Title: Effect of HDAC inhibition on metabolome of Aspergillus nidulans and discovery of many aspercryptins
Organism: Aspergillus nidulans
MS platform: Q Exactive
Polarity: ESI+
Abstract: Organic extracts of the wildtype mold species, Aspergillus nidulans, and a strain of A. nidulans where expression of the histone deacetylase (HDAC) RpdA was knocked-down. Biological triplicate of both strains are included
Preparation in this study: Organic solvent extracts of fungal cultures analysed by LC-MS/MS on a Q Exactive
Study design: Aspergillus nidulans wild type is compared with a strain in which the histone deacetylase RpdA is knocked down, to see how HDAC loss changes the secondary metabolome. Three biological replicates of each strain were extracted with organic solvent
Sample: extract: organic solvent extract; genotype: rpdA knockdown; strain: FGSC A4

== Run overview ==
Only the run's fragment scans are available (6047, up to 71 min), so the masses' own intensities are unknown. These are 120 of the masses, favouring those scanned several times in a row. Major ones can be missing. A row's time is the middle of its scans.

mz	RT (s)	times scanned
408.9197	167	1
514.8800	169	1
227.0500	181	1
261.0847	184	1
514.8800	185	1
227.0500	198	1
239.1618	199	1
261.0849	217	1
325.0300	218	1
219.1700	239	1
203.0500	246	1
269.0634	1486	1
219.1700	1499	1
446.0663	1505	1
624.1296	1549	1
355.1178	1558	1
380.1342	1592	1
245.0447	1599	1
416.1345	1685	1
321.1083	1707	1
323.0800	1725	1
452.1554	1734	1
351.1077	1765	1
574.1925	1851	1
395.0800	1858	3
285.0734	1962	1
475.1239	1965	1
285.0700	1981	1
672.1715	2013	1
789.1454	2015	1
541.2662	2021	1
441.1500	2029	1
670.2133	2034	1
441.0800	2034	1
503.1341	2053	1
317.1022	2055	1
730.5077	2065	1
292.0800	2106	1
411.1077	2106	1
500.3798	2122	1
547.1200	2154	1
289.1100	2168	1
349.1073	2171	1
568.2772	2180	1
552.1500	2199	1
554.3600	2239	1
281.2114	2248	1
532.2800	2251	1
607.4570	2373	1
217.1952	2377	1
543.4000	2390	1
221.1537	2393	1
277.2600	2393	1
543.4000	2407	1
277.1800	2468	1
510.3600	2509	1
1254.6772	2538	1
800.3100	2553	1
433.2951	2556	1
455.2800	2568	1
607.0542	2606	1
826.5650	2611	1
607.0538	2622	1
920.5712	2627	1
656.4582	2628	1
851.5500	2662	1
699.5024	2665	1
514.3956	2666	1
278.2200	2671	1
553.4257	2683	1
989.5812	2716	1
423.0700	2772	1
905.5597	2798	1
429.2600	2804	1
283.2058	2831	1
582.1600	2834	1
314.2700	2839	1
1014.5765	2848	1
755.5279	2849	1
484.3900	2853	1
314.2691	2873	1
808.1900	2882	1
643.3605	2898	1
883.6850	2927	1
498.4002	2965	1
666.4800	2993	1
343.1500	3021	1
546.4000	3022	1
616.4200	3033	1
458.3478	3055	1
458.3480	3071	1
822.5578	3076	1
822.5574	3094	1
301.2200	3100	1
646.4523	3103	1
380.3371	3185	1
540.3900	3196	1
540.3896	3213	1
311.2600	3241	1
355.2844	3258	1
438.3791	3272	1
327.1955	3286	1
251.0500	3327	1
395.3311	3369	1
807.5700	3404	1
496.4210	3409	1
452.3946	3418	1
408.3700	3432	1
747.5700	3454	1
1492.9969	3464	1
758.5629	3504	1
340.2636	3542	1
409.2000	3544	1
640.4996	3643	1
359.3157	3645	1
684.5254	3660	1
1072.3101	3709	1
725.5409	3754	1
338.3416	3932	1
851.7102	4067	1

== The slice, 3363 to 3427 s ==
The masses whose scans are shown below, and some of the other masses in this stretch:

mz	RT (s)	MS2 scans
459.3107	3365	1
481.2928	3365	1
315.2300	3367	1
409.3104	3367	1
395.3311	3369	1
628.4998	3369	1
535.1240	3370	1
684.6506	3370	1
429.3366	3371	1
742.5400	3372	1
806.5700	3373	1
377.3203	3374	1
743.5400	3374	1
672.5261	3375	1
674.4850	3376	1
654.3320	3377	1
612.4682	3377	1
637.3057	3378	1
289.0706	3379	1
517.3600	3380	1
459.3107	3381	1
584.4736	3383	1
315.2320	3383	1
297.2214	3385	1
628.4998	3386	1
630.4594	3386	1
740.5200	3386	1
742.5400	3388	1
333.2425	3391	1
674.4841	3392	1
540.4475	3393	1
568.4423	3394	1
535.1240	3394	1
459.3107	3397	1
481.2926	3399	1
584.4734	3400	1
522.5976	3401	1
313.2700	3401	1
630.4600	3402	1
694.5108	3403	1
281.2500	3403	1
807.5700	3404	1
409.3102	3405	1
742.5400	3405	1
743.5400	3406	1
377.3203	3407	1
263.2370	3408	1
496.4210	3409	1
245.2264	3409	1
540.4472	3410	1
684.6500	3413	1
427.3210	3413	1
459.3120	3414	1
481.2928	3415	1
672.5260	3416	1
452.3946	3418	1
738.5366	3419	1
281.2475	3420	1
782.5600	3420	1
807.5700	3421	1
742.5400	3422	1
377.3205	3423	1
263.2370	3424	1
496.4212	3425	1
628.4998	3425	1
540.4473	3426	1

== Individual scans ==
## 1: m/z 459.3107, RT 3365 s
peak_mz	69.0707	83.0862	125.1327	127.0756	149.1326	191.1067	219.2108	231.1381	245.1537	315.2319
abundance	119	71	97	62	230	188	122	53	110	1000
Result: The ion is C28H43O5+. (p = 0.97). Likely class: Prenol lipids.
Peak assignments:
- 315.2319 = C21H31O2+
- 245.1537 = C16H21O2+
- 231.1381 = C15H19O2+
- 219.2108 = C16H27+
- 191.1067 = C12H15O2+
- 149.1326 = C11H17+
- 127.0756 = C7H11O2+
- 125.1327 = C9H17+
- 83.0862 = C6H11+
- 69.0707 = C5H9+

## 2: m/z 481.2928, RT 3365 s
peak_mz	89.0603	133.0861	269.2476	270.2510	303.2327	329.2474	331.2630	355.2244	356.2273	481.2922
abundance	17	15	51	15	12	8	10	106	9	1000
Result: Ion C28H42NaO5+, likely [M+Na]+ of C28H42O5; structure open. (p = 0.87). Likely class: Prenol lipids. Another ion of the same compound would help confirm this.
Peak assignments:
- 481.2922 = C28H42NaO5+ (precursor)
- 355.2244 = C21H32NaO3+
- 331.2630 = C20H36NaO2+
- 329.2474 = C22H33O2+
- 303.2327 = C20H31O2+
- 269.2476 = C17H33O2+

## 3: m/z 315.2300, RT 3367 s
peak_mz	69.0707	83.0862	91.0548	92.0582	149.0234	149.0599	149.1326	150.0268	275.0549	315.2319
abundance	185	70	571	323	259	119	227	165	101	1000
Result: Small ions: 149.1326 C11H17+, 91.0548 C7H7+, 83.0862 C6H11+, 69.0707 C5H9+. Often a marker: 91.0548 (benzyl or tropylium); isomers are possible.

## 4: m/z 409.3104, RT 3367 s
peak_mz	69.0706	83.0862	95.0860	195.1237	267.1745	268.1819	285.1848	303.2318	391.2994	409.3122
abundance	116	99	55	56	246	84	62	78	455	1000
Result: The ion is C28H41O2+. (p = 1.00).
Peak assignments:
- 409.3122 = C28H41O2+ (precursor)
- 303.2318 = C20H31O2+
- 285.1848 = C19H25O2+
- 267.1745 = C19H23O+
- 95.0860 = C7H11+
- 83.0862 = C6H11+
- 69.0706 = C5H9+

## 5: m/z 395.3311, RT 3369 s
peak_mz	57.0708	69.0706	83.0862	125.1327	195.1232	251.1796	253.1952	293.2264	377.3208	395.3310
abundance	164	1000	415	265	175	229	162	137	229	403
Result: The ion is C28H43O+. (p = 1.00). Likely class: Steroids and steroid derivatives.
Peak assignments:
- 395.3310 = C28H43O+ (precursor)
- 377.3208 = C28H41+ (H2O lost)
- 293.2264 = C22H29+
- 253.1952 = C19H25+
- 251.1796 = C19H23+
- 125.1327 = C9H17+
- 83.0862 = C6H11+
- 69.0706 = C5H9+
- 57.0708 = C4H9+

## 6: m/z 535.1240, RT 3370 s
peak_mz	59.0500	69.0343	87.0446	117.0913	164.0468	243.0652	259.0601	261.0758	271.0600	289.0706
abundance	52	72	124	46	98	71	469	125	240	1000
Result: Ion formula probably C28H23O11+. (p = 0.65).
Peak assignments:
- 289.0706 = C15H13O6+
- 271.0600 = C15H11O5+
- 261.0758 = C14H13O5+
- 259.0601 = C14H11O5+
- 243.0652 = C14H11O4+
- 87.0446 = C4H7O2+
- 69.0343 = C4H5O+
- 59.0500 = C3H7O+

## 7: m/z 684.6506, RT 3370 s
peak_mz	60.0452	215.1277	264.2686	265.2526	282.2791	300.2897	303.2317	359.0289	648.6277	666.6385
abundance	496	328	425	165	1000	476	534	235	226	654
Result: Ion C42H86NO5+, likely [M+H]+ of C42H85NO5; structure open. (p = 0.97). Likely class: Sphingolipids.
Peak assignments:
- 300.2897 = C18H38NO2+
- 282.2791 = C18H36NO+
- 265.2526 = C18H33O+
- 264.2686 = C18H34N+
- 215.1277 = C11H19O4+
- 60.0452 = C2H6NO+

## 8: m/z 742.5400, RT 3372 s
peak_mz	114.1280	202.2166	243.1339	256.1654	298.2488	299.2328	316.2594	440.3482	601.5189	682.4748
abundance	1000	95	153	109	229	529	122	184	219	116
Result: Small ions: 114.1280 C7H16N+.

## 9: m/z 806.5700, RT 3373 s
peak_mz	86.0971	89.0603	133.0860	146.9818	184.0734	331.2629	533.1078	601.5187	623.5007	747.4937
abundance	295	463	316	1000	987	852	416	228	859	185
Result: Ion formula probably C46H81NO8P+.

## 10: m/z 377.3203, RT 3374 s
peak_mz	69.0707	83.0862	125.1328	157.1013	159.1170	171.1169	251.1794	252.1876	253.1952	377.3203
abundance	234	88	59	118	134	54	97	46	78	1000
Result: The ion is C28H41+. (p = 0.99).
Peak assignments:
- 377.3203 = C28H41+ (precursor)
- 253.1952 = C19H25+
- 252.1876 = C19H24+•
- 251.1794 = C19H23+
- 171.1169 = C13H15+
- 159.1170 = C12H15+
- 157.1013 = C12H13+
- 125.1328 = C9H17+
- 83.0862 = C6H11+
- 69.0707 = C5H9+
Chance of each structure for C28H44O2 [M+H-2H2O]+:
- CC1=C(C=CC2=CCCC3(C)C2CCC3C(C)C=CC(C)C(C)C)CC(O)CC1O 6%
- CC(C)C(C)C=CC(C)C1CCC2C3=C(CCC21C)C1(C)CCC(O)CC1(O)C=C3 (in silico) 5%
- not listed 89%

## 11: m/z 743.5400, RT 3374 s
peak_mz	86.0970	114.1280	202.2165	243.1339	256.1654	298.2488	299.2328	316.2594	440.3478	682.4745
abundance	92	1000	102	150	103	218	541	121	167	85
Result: Small ions: 114.1280 C7H16N+, 86.0970 C5H12N+.

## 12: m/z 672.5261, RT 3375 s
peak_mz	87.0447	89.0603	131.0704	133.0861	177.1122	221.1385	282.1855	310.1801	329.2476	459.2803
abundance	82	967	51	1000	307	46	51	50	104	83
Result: Ion C34H74NO11+, likely [M+NH4]+ of C34H70O11; structure open. (p = 0.91). Likely class: Organooxygen compounds.
Peak assignments:
- 459.2803 = C20H43O11+
- 329.2476 = C22H33O2+
- 282.1855 = C19H24NO+
- 221.1385 = C10H21O5+
- 177.1122 = C8H17O4+
- 133.0861 = C6H13O3+
- 131.0704 = C6H11O3+
- 89.0603 = C4H9O2+
- 87.0447 = C4H7O2+
Chance of each structure for C34H70O11 [M+NH4]+:
- CCCCCCCCCCCCCCOCCOCCOCCOCCOCCOCCOCCOCCOCCOCCO 28%
- CCCCCCCCCCCCC(C)OCCOCCOCCOCCOCCOCCOCCOCCOCCOCCO (in silico) 5%
- not listed 67%

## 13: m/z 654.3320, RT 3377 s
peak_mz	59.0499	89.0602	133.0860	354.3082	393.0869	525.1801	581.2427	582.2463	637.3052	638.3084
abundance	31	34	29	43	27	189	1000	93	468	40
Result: Ion formula probably C33H54NO8P2+. This spectrum alone may not be enough to confirm it. (p = 0.68).
Peak assignments:
- 637.3052 = C33H51O8P2+ (NH3 lost)
- 581.2427 = C29H43O8P2+ (C4H11N lost)
- 525.1801 = C25H35O8P2+
Chance of each structure for C33H50O8P2 [M+NH4]+:
- CC(C)(C)c1ccc(OP2(=O)OCC3(CO2)COP(=O)(Oc2ccc(C(C)(C)C)cc2C(C)(C)C)OC3)c(C(C)(C)C)c1 34%
- not listed 66%

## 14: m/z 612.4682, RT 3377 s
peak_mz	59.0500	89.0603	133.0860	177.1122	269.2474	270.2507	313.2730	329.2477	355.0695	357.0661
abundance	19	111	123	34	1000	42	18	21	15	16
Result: Ion C31H66NO10+, likely [M+NH4]+ of C31H62O10; structure open.

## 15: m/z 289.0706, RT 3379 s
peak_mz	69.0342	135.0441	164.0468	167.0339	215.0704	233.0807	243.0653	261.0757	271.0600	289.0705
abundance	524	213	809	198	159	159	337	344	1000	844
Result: Ion C15H13O6+, likely [M+H]+ of C15H12O6; structure open. (p = 0.94).
Peak assignments:
- 289.0705 = C15H13O6+ (precursor)
- 261.0757 = C14H13O5+ (CO lost)
- 243.0653 = C14H11O4+ (CH2O2 lost)
- 233.0807 = C13H13O4+ (C2O2 lost)
- 215.0704 = C13H11O3+ (C2H2O3 lost)
- 167.0339 = C8H7O4+
- 164.0468 = C9H8O3+•
- 135.0441 = C8H7O2+
- 69.0342 = C4H5O+

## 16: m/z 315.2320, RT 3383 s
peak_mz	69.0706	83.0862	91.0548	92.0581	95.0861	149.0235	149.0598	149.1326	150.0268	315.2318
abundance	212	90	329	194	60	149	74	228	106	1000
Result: The ion is C21H31O2+. (p = 0.97).
Peak assignments:
- 315.2318 = C21H31O2+ (precursor)
- 149.1326 = C11H17+
- 149.0598 = C9H9O2+
- 95.0861 = C7H11+
- 91.0548 = C7H7+
- 83.0862 = C6H11+
- 69.0706 = C5H9+

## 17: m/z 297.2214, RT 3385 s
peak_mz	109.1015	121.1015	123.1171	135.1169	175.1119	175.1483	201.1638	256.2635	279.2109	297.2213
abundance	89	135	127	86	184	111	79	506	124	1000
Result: Ion formula probably C21H29O+. (p = 0.87).
Peak assignments:
- 297.2213 = C21H29O+ (precursor)
- 279.2109 = C21H27+ (H2O lost)
- 201.1638 = C15H21+ (C6H8O lost)
- 175.1483 = C13H19+
- 175.1119 = C12H15O+
- 135.1169 = C10H15+
- 123.1171 = C9H15+
- 121.1015 = C9H13+
- 109.1015 = C8H13+

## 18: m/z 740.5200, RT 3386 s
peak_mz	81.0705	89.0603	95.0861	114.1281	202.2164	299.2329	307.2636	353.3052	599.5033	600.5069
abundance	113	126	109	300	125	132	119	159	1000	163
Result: Likely the lipid PE 34:1 (C39H76NO8P, [M+Na]+). (p = 0.75).
Peak assignments:
- 599.5033 = C37H68NaO4+
- 353.3052 = C22H41O3+
- 307.2636 = C20H35O2+
- 202.2164 = C12H28NO+
- 114.1281 = C7H16N+
- 95.0861 = C7H11+
- 81.0705 = C6H9+

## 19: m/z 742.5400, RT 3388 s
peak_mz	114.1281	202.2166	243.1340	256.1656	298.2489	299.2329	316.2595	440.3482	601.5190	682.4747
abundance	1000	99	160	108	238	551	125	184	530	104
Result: PE 36:3, C41H76NO8P, [M+H]+; phosphatidylethanolamine by its class-specific fragments. Sum composition; the individual chains are not resolved.
Peak assignments:
- 601.5190 = C39H69O4+
- 202.2166 = C12H28NO+
- 114.1281 = C7H16N+

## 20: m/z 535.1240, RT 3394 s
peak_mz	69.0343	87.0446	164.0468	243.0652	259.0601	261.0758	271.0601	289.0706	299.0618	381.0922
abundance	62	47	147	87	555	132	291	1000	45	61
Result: Ion formula probably C28H23O11+. (p = 0.65).
Peak assignments:
- 289.0706 = C15H13O6+
- 271.0601 = C15H11O5+
- 261.0758 = C14H13O5+
- 259.0601 = C14H11O5+
- 243.0652 = C14H11O4+
- 164.0468 = C9H8O3+•
- 87.0446 = C4H7O2+
- 69.0343 = C4H5O+

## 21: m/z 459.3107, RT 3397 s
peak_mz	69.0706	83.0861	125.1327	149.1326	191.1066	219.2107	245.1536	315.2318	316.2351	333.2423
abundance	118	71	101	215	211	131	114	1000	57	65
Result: The ion is C28H43O5+. (p = 0.98). Likely class: Prenol lipids.
Peak assignments:
- 333.2423 = C21H33O3+
- 315.2318 = C21H31O2+
- 245.1536 = C16H21O2+
- 219.2107 = C16H27+
- 191.1066 = C12H15O2+
- 149.1326 = C11H17+
- 125.1327 = C9H17+
- 83.0861 = C6H11+
- 69.0706 = C5H9+

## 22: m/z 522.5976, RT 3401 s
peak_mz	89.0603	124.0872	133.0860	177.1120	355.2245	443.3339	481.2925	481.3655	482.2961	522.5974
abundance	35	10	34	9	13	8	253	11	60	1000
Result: Ion formula probably C36H76N+. This spectrum alone may not be enough to confirm it.

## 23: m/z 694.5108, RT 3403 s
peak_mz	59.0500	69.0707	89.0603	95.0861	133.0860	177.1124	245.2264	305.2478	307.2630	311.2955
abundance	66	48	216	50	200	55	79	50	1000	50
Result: Ion C36H72NO11+, likely [M+NH4]+ of C36H68O11; structure open.

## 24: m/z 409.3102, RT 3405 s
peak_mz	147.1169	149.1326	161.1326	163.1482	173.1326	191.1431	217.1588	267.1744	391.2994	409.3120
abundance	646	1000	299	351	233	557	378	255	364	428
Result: The ion is C28H41O2+. (p = 0.99).
Peak assignments:
- 409.3120 = C28H41O2+ (precursor)
- 391.2994 = C28H39O+ (H2O lost)
- 267.1744 = C19H23O+
- 217.1588 = C15H21O+
- 191.1431 = C13H19O+
- 173.1326 = C13H17+
- 163.1482 = C12H19+
- 161.1326 = C12H17+
- 149.1326 = C11H17+
- 147.1169 = C11H15+

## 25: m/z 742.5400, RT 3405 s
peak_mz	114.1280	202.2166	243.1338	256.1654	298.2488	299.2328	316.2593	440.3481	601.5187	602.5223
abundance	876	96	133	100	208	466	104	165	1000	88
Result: phosphatidylethanolamine; PE 36:3; C41H76NO8P; [M+H]+.
Peak assignments:
- 202.2166 = C12H28NO+
- 114.1280 = C7H16N+

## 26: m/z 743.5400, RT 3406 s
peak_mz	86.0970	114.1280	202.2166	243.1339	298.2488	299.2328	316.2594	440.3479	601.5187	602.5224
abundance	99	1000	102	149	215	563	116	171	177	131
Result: Mass differences fit C2H8NO4P to 602.5224. Small ions: 114.1280 C7H16N+, 86.0970 C5H12N+.

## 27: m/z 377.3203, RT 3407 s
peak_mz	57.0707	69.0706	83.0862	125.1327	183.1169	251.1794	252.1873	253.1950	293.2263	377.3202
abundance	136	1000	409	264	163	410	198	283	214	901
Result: The ion is C28H41+. (p = 1.00). Likely class: Steroids and steroid derivatives.
Peak assignments:
- 377.3202 = C28H41+ (precursor)
- 293.2263 = C22H29+ (C6H12 lost)
- 253.1950 = C19H25+
- 252.1873 = C19H24+•
- 251.1794 = C19H23+
- 183.1169 = C14H15+
- 125.1327 = C9H17+
- 83.0862 = C6H11+
- 69.0706 = C5H9+
- 57.0707 = C4H9+

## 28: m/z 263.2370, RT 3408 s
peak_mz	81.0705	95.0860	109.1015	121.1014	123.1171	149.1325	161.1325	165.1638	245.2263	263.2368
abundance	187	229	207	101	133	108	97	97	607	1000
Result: The ion is C18H31O+. (p = 1.00). Likely class: Fatty Acyls.
Peak assignments:
- 263.2368 = C18H31O+ (precursor)
- 245.2263 = C18H29+ (H2O lost)
- 165.1638 = C12H21+ (C6H10O lost)
- 161.1325 = C12H17+
- 149.1325 = C11H17+
- 123.1171 = C9H15+
- 121.1014 = C9H13+
- 109.1015 = C8H13+
- 95.0860 = C7H11+
- 81.0705 = C6H9+

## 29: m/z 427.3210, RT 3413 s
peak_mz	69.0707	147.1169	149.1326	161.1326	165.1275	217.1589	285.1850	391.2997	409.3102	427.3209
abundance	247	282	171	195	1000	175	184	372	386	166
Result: The ion is C28H43O3+. (p = 1.00).
Peak assignments:
- 427.3209 = C28H43O3+ (precursor)
- 409.3102 = C28H41O2+ (H2O lost)
- 391.2997 = C28H39O+ (2 H2O lost)
- 285.1850 = C19H25O2+
- 217.1589 = C15H21O+
- 165.1275 = C11H17O+
- 161.1326 = C12H17+
- 149.1326 = C11H17+
- 147.1169 = C11H15+
- 69.0707 = C5H9+

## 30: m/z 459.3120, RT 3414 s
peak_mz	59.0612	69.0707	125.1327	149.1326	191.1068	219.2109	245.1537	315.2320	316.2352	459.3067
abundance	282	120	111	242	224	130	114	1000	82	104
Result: [M+H]+ of C28H42O5; a weak lead is Chaxine B, CC(C)C(C)C=CC(C)C1CCC2C(=CC(=O)OC3(C)CCC(O)CC3=O)C(=O)CCC21C or something close to it. (p = 0.50). Likely class: Prenol lipids.
Peak assignments:
- 459.3067 = C28H43O5+ (precursor)
- 315.2320 = C21H31O2+
- 245.1537 = C16H21O2+
- 219.2109 = C16H27+
- 191.1068 = C12H15O2+
- 149.1326 = C11H17+
- 125.1327 = C9H17+
- 69.0707 = C5H9+
Chance of each structure for C28H42O5 [M+H]+:
- Chaxine B, CC(C)C(C)C=CC(C)C1CCC2C(=CC(=O)OC3(C)CCC(O)CC3=O)C(=O)CCC21C 41%
- CC(C)C(C)C=CC(C)C1CCC2C(=CC(=O)OC3CCC(C)(O)C(=O)C3)C(=O)CCC21C 16%
- not listed 43%

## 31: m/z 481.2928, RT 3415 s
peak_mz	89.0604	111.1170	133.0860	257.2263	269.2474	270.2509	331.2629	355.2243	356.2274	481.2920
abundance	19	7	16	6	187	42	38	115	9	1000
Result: Appears at about the same time as scan 30, and together they fit one molecule, C28H42O5, as [M+H]+ there and [M+Na]+ here. So this ion is probably C28H42NaO5+.
Peak assignments:
- 481.2920 = C28H42NaO5+ (precursor)
- 355.2243 = C21H32NaO3+
- 331.2629 = C20H36NaO2+
- 269.2474 = C17H33O2+

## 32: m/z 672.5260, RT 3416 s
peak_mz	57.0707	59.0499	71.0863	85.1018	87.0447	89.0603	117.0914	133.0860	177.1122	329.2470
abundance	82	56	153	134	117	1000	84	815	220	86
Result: [M+NH4]+ of C34H70O11; a weak lead is CCCCCCCCCCCCCCOCCOCCOCCOCCOCCOCCOCCOCCOCCOCCO or something close to it. (p = 0.58). Likely class: Organooxygen compounds.
Peak assignments:
- 177.1122 = C8H17O4+
- 133.0860 = C6H13O3+
- 117.0914 = C6H13O2+
- 89.0603 = C4H9O2+
- 87.0447 = C4H7O2+
- 85.1018 = C6H13+
- 71.0863 = C5H11+
- 59.0499 = C3H7O+
- 57.0707 = C4H9+

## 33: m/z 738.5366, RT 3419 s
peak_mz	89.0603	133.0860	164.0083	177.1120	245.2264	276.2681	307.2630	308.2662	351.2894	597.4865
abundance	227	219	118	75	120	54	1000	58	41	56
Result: Ion formula probably C38H76NO12+.

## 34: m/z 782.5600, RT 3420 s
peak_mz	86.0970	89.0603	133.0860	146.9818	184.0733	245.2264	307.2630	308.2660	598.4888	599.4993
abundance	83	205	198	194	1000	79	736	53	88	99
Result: Small ions: 133.0860 C6H13O3+, 89.0603 C4H9O2+, 86.0970 C5H12N+. Often a marker: 133.0860 (polyethylene glycol unit), 89.0603 (polyethylene glycol unit); isomers are possible.

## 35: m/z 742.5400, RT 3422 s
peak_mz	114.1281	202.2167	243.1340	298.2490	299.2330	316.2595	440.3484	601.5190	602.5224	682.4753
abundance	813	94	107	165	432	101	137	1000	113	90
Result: PE 36:3, C41H76NO8P, [M+H]+; phosphatidylethanolamine by its class-specific fragments.
Peak assignments:
- 601.5190 = C39H69O4+
- 202.2167 = C12H28NO+
- 114.1281 = C7H16N+

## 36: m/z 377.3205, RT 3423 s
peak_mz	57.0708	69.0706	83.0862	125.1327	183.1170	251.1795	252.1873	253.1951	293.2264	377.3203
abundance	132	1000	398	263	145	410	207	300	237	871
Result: The ion is C28H41+. (p = 1.00). Likely class: Steroids and steroid derivatives.
Peak assignments:
- 377.3203 = C28H41+ (precursor)
- 293.2264 = C22H29+ (C6H12 lost)
- 253.1951 = C19H25+
- 252.1873 = C19H24+•
- 251.1795 = C19H23+
- 183.1170 = C14H15+
- 125.1327 = C9H17+
- 83.0862 = C6H11+
- 69.0706 = C5H9+
- 57.0708 = C4H9+

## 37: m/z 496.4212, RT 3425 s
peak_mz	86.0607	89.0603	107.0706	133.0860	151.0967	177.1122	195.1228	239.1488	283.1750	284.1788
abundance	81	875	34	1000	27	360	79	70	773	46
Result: Ion C26H58NO7+, likely [M+NH4]+ of C26H54O7; structure open. (p = 0.92). Likely class: Organooxygen compounds.
Peak assignments:
- 239.1488 = C10H23O6+
- 195.1228 = C8H19O5+

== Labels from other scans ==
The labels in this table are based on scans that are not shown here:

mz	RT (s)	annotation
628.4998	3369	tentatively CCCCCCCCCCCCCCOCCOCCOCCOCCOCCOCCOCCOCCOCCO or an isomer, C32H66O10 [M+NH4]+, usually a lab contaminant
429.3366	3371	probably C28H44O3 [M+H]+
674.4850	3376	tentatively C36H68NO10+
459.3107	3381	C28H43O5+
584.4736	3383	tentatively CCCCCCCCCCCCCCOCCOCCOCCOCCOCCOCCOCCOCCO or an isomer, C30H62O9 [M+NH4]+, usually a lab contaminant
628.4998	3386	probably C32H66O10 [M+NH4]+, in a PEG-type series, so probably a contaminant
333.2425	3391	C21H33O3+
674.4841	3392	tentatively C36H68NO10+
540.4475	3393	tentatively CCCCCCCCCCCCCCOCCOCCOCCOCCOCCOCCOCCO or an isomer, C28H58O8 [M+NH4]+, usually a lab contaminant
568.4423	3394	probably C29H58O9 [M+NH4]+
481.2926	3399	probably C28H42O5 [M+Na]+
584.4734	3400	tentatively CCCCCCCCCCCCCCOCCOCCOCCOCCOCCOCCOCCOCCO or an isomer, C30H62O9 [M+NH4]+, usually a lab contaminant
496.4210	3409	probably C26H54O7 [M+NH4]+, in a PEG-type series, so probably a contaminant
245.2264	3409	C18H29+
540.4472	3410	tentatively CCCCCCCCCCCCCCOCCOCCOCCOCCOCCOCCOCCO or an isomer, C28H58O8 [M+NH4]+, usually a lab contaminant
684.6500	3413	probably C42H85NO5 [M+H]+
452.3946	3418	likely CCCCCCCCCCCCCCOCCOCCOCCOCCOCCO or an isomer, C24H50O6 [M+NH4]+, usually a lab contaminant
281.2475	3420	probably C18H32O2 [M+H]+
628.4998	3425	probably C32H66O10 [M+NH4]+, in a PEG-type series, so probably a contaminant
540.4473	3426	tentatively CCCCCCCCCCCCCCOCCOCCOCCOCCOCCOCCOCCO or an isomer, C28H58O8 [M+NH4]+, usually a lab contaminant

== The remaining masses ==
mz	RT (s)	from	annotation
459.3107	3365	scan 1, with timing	probably [M+H]+ of the molecule that gives 481.2928 (C28H42O5)
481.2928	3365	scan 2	probably C28H42O5 [M+Na]+
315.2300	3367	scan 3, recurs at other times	not assigned (perhaps background, or a peak's tail)
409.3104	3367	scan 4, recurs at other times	C28H41O2+ (perhaps background, or a peak's tail)
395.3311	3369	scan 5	C28H43O+
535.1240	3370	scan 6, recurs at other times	tentatively C28H23O11+ (perhaps background, or a peak's tail)
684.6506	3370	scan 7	probably C42H85NO5 [M+H]+
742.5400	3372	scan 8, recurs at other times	not assigned (perhaps background, or a peak's tail)
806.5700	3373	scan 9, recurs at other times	tentatively C46H81NO8P+ (perhaps background, or a peak's tail)
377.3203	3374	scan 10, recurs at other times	C28H41+ (perhaps background, or a peak's tail)
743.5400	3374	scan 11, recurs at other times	not assigned (perhaps background, or a peak's tail)
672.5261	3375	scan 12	probably C34H70O11 [M+NH4]+, in a PEG-type series, so probably a contaminant
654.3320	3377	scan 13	tentatively C33H54NO8P2+
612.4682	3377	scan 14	probably C31H62O10 [M+NH4]+
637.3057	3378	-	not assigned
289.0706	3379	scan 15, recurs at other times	probably C15H12O6 [M+H]+ (perhaps background, or a peak's tail)
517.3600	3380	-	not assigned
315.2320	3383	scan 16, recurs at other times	C21H31O2+ (perhaps background, or a peak's tail)
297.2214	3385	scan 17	tentatively C21H29O+
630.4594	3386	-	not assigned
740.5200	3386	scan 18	likely PE 34:1, C39H76NO8P [M+Na]+
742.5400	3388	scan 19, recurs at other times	PE 36:3, C41H76NO8P [M+H]+ (perhaps background, or a peak's tail)
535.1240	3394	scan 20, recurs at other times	tentatively C28H23O11+ (perhaps background, or a peak's tail)
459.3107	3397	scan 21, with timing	probably [M+H]+ of the molecule that gives 481.2926 (C28H42O5)
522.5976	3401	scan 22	tentatively C36H76N+
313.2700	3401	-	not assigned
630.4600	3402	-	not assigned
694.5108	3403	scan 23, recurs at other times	probably C36H68O11 [M+NH4]+ (perhaps background, or a peak's tail)
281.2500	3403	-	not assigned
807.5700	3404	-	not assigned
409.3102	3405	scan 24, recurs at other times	C28H41O2+ (perhaps background, or a peak's tail)
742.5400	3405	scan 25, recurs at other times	PE 36:3, C41H76NO8P [M+H]+ (perhaps background, or a peak's tail)
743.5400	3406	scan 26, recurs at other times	not assigned (perhaps background, or a peak's tail)
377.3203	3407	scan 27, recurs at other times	C28H41+ (perhaps background, or a peak's tail)
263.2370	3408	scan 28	C18H31O+
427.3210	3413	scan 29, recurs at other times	C28H43O3+ (perhaps background, or a peak's tail)
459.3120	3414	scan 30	tentatively Chaxine B or an isomer, C28H42O5 [M+H]+
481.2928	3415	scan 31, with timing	probably [M+Na]+ of the molecule that gives 459.3120 (tentatively Chaxine B or an isomer)
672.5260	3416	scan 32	tentatively CCCCCCCCCCCCCCOCCOCCOCCOCCOCCOCCOCCOCCOCCOCCO or an isomer, C34H70O11 [M+NH4]+, usually a lab contaminant
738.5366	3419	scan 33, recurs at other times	tentatively C38H76NO12+ (perhaps background, or a peak's tail)
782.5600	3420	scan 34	not assigned
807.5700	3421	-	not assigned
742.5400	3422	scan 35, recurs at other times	PE 36:3, C41H76NO8P [M+H]+ (perhaps background, or a peak's tail)
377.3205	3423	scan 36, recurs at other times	C28H41+ (perhaps background, or a peak's tail)
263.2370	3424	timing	probably [M+H-H2O]+ of the molecule that gives 281.2475 (C18H32O2)
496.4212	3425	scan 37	probably C26H54O7 [M+NH4]+, in a PEG-type series, so probably a contaminant

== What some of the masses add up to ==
- At 3365 s, 2 masses probably come from one molecule, C28H42O5: 481.2928 [M+Na]+ and 459.3107 [M+H]+.
- At 3399 s, 2 masses probably come from one molecule, C28H42O5: 481.2926 [M+Na]+ and 459.3107 [M+H]+.
- At 3414 s, 2 masses probably come from one molecule, tentatively Chaxine B or an isomer (C28H42O5): 459.3120 [M+H]+ and 481.2928 [M+Na]+.
- At 3420 s, 2 masses probably come from one molecule, C18H32O2: 281.2475 [M+H]+ and 263.2370 [M+H-H2O]+.